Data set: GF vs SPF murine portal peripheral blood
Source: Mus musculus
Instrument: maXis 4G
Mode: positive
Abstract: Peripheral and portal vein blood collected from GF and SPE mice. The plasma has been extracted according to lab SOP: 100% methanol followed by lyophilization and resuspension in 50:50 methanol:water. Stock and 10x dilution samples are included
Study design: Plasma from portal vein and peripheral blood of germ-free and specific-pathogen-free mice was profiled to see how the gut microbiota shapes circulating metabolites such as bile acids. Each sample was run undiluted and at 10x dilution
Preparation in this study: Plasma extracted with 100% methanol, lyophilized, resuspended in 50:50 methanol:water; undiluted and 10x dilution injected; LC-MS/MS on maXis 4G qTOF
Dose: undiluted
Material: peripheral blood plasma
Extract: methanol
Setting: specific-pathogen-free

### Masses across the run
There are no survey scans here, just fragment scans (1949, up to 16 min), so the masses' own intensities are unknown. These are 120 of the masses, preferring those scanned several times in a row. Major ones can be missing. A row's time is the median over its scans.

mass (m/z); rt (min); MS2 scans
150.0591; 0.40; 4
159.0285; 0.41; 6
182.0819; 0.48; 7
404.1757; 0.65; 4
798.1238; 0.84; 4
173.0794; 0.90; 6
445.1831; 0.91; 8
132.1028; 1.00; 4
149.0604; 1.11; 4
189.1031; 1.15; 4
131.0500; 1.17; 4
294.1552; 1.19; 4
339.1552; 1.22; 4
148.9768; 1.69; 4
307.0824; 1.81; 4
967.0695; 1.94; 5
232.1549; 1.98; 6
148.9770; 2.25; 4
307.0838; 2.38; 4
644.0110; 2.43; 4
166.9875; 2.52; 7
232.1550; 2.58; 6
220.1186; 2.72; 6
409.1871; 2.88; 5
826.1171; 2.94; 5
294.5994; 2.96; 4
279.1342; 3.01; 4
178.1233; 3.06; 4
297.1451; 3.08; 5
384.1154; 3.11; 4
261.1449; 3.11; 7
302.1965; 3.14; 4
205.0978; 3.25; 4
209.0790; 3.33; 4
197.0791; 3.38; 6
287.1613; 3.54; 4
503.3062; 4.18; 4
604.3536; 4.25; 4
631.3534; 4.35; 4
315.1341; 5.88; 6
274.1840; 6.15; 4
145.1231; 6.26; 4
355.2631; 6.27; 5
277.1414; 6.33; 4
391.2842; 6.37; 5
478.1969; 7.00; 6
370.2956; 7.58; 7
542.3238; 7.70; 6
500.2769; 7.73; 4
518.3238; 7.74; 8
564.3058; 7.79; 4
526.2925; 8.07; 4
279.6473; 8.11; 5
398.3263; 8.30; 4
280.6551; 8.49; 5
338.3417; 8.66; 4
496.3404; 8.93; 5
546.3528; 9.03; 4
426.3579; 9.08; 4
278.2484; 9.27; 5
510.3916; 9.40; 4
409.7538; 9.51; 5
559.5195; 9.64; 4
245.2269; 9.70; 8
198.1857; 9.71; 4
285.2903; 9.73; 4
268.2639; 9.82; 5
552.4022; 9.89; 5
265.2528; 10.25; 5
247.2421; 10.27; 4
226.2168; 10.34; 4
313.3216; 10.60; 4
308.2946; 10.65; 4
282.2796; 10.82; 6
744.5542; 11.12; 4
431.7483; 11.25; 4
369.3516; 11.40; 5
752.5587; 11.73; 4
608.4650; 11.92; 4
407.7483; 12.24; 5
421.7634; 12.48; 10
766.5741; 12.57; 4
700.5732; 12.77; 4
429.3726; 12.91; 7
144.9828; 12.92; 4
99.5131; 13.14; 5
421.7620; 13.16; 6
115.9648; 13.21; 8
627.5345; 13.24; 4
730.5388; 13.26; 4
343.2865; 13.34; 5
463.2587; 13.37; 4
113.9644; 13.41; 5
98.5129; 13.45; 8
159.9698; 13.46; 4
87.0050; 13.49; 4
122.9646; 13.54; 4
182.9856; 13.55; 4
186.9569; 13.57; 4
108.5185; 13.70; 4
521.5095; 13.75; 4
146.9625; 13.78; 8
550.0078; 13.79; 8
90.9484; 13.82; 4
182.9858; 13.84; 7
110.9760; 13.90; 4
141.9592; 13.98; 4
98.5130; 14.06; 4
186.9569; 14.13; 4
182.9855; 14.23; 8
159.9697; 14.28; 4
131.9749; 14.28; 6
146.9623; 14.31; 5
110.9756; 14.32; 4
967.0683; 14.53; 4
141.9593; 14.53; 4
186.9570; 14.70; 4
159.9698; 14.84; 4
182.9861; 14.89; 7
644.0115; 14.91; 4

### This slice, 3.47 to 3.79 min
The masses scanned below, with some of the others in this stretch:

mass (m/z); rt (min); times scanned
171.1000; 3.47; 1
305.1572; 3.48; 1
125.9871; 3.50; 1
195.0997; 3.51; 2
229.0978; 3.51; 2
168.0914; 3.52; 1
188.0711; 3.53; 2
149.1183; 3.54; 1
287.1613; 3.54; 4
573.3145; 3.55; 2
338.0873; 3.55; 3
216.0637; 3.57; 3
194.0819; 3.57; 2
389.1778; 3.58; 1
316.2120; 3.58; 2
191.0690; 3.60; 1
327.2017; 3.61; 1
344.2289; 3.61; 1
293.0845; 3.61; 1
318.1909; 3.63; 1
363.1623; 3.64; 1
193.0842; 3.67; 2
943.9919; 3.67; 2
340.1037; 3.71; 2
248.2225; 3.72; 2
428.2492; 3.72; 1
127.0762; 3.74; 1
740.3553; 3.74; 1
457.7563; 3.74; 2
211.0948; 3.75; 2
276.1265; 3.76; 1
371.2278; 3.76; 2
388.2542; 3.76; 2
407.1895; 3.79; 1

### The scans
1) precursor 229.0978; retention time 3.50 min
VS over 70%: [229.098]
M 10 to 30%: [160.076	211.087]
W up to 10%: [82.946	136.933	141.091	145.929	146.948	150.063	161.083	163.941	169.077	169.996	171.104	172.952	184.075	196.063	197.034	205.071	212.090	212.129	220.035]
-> Neutral losses: C2H4O2 to 169.077.

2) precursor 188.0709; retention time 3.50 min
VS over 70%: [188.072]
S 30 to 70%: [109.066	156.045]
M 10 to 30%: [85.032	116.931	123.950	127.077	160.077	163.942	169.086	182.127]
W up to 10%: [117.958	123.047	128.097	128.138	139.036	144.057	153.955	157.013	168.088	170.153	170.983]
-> Best ion formula, uncertain: C11H10NO2+.

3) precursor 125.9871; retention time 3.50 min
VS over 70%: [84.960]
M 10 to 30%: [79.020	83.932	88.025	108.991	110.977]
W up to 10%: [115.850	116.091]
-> Reads as inorganic or metal-containing ion. This scan alone may not settle the call. Estimated probability 0.50.

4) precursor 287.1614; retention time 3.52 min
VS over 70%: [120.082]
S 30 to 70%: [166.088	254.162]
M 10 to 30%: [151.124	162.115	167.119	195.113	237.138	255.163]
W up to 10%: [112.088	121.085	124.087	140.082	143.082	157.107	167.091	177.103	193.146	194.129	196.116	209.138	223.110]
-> Fragments with one fitting formula: 167.119 C9H15N2O+, 166.088 C9H12NO2+, 151.124 C9H15N2+, 140.082 C6H10N3O+, 120.082 C8H10N+.

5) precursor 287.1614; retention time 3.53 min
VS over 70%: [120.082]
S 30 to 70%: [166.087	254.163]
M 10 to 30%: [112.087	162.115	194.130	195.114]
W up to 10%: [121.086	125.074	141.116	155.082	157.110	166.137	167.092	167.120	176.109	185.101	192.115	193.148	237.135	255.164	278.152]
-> Fragments with one fitting formula: 120.082 C8H10N+, 112.087 C5H10N3+.

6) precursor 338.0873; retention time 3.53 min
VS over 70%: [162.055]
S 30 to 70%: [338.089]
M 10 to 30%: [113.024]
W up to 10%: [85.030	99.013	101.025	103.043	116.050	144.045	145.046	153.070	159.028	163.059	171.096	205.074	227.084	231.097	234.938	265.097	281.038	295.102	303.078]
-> Likely formula C15H15NO8 ([M+H]+, ion C15H16NO8+). This scan alone may not settle the call. Estimated probability 0.74.
Peaks:
- 85.030 C4H5O2+
- 113.024 C5H5O3+
- 116.050 C8H6N+
- 162.055 C9H8NO2+
- 338.089 precursor

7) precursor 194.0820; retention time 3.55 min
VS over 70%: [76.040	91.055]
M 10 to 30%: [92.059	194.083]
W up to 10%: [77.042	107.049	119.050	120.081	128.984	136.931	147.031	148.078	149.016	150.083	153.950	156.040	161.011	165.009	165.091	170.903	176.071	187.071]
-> [M+H]+, C10H11NO3, O=C(O)CNC(=O)Cc1ccccc1, Phenylacetylglycine [level 2].
Peaks:
- 76.040 C2H6NO2+
- 91.055 C7H7+ benzyl/tropylium
- 120.081 C8H10N+ (loss of C2H2O3)
- 176.071 C10H10NO2+ (loss of H2O)
- 194.083 precursor

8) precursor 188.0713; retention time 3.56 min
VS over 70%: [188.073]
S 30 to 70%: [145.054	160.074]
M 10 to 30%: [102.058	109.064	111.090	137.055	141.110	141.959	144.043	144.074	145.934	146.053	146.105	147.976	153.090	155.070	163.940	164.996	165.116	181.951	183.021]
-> Unassigned.

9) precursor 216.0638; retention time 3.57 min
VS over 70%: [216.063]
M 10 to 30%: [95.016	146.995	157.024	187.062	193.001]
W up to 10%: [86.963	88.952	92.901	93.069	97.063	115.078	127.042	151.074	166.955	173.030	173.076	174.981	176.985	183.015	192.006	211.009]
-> Elutes with scan 7, and together they fit one molecule, C10H11NO3, as [M+H]+ there and [M+Na]+ here. So this ion is probably C10H11NNaO3+.

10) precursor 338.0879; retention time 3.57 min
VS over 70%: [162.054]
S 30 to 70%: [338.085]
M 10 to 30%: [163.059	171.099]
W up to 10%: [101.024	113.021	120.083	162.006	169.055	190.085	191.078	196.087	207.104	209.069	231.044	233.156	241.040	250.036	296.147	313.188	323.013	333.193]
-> Best ion formula, uncertain: C15H16NO8+.

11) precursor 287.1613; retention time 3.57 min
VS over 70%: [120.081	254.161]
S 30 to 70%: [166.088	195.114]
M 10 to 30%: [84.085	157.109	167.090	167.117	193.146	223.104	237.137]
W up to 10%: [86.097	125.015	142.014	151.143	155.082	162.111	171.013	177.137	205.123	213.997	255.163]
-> Fragments with one fitting formula: 166.088 C9H12NO2+, 157.109 C6H13N4O+, 142.014 C5H4NO4+, 120.081 C8H10N+, 86.097 C5H12N+.

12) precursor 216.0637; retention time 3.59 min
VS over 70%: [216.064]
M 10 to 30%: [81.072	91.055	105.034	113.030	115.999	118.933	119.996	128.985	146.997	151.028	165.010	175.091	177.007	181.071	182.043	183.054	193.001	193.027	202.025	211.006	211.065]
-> Appears at about the same time as scan 7, and together they fit one molecule, C10H11NO3, as [M+H]+ there and [M+Na]+ here. So this ion is probably C10H11NNaO3+.

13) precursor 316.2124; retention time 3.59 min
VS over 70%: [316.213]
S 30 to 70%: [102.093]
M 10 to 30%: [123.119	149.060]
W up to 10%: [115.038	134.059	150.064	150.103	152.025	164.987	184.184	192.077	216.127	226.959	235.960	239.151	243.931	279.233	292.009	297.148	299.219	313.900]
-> Best ion formula, uncertain: C16H30NO5+. This scan alone may not settle the call. Estimated probability 0.70.
Peaks:
- 102.093 C5H12NO+
- 149.060 C9H9O2+
- 316.213 precursor

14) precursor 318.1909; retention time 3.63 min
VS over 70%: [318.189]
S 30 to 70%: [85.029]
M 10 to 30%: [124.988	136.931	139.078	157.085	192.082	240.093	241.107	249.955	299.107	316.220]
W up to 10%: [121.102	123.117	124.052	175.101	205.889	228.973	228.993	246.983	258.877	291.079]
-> Fragments with one fitting formula: 123.117 C9H15+, 121.102 C9H13+, 85.029 C4H5O2+.

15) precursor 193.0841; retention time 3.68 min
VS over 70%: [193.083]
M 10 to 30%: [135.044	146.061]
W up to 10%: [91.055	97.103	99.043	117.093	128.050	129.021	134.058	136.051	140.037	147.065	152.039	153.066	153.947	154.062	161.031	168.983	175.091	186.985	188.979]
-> Reads as inorganic or metal-containing ion. This scan alone may not settle the call. Estimated probability 0.74.

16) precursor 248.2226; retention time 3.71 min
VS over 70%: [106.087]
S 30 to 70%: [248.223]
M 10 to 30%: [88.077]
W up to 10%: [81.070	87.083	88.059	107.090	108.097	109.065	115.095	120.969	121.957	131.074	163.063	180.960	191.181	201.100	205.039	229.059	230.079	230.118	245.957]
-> Likely formula C13H29NO3 ([M+H]+, ion C13H30NO3+). This scan alone may not settle the call. Estimated probability 0.72.
Peaks:
- 88.077 C4H10NO+
- 106.087 C4H12NO2+
- 248.223 precursor

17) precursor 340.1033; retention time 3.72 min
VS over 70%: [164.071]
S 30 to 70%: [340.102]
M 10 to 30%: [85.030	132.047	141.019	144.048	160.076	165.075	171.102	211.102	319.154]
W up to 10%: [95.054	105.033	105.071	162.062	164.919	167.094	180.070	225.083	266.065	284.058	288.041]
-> Fragments with one fitting formula: 171.102 C9H15O3+, 105.071 C8H9+, 85.030 C4H5O2+.

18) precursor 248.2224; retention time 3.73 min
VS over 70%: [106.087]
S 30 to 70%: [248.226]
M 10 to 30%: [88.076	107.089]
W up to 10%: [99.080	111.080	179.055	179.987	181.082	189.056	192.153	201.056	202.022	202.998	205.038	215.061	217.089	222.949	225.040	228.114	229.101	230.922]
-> Fragments with one fitting formula: 106.087 C4H12NO2+, 88.076 C4H10NO+. Tentative formulas, best first: C13H30NO3+ 0.12.

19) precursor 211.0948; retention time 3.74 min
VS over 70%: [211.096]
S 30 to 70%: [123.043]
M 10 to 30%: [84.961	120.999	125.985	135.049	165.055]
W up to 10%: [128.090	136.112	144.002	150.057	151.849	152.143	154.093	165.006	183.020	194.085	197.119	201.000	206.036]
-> Best ion formula, uncertain: C9H16NaO4+. This scan alone may not settle the call.

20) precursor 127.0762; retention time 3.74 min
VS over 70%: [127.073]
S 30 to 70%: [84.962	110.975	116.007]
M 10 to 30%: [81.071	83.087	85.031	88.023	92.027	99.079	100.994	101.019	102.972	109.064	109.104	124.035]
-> Neutral losses: C3H6 to 85.031, CO2 to 83.087, CH2O2 to 81.071. Fragments with one fitting formula: 81.071 C6H9+.

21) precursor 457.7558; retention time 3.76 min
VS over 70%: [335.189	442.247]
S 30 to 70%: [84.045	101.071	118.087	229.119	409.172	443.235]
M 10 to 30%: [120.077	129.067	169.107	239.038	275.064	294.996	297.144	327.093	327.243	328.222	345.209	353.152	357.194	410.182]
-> Fragments with one fitting formula: 118.087 C5H12NO2+, 101.071 C4H9N2O+, 84.045 C4H6NO+.

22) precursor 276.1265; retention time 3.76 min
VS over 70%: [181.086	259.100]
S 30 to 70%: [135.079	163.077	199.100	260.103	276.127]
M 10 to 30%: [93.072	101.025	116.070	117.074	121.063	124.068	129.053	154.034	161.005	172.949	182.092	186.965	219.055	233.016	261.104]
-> The ion is C12H22NO4S+. This scan alone may not settle the call.

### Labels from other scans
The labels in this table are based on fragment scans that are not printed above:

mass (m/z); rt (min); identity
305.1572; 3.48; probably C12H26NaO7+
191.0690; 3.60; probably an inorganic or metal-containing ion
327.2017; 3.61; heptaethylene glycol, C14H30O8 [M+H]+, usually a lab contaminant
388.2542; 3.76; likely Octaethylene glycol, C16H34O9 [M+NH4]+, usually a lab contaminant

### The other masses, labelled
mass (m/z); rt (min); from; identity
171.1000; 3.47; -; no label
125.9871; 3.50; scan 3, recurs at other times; probably an inorganic or metal-containing ion (perhaps background, or a peak's tail)
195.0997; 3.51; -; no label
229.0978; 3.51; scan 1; no label
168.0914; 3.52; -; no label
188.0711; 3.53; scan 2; tentatively C11H10NO2+
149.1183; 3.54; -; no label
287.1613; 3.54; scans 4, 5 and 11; no label
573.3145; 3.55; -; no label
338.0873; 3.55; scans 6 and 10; probably C15H15NO8 [M+H]+
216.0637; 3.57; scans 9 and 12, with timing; probably [M+Na]+ of the molecule that gives 194.0819 (putatively Phenylacetylglycine)
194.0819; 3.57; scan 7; putatively Phenylacetylglycine, C10H11NO3 [M+H]+
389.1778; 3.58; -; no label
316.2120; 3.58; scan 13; tentatively C16H30NO5+
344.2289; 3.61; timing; probably [M+NH4]+ of the molecule that gives 327.2017 (heptaethylene glycol), usually a lab contaminant
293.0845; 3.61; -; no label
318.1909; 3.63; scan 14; no label
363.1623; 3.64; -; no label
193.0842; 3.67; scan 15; probably an inorganic or metal-containing ion
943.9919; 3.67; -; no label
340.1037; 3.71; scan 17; no label
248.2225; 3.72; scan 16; probably C13H29NO3 [M+H]+
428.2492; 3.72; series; likely an ethoxylated polymer, one of a series 44.026 Da apart in neutral mass
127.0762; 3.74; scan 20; no label
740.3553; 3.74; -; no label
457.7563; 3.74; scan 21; no label
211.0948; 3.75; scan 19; tentatively C9H16NaO4+
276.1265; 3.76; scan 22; probably C12H22NO4S+
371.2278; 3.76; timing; probably [M+H]+ of the molecule that gives 388.2542 (likely Octaethylene glycol), usually a lab contaminant
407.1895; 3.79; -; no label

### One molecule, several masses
- At 3.57 min, 2 masses probably come from one molecule, putatively Phenylacetylglycine (C10H11NO3): 194.0819 [M+H]+ and 216.0637 [M+Na]+.
- At 3.61 min, 2 masses probably come from one molecule, heptaethylene glycol (C14H30O8), usually a lab contaminant: 327.2017 [M+H]+ and 344.2289 [M+NH4]+.
- At 3.76 min, 2 masses probably come from one molecule, likely Octaethylene glycol (C16H34O9), usually a lab contaminant: 388.2542 [M+NH4]+ and 371.2278 [M+H]+.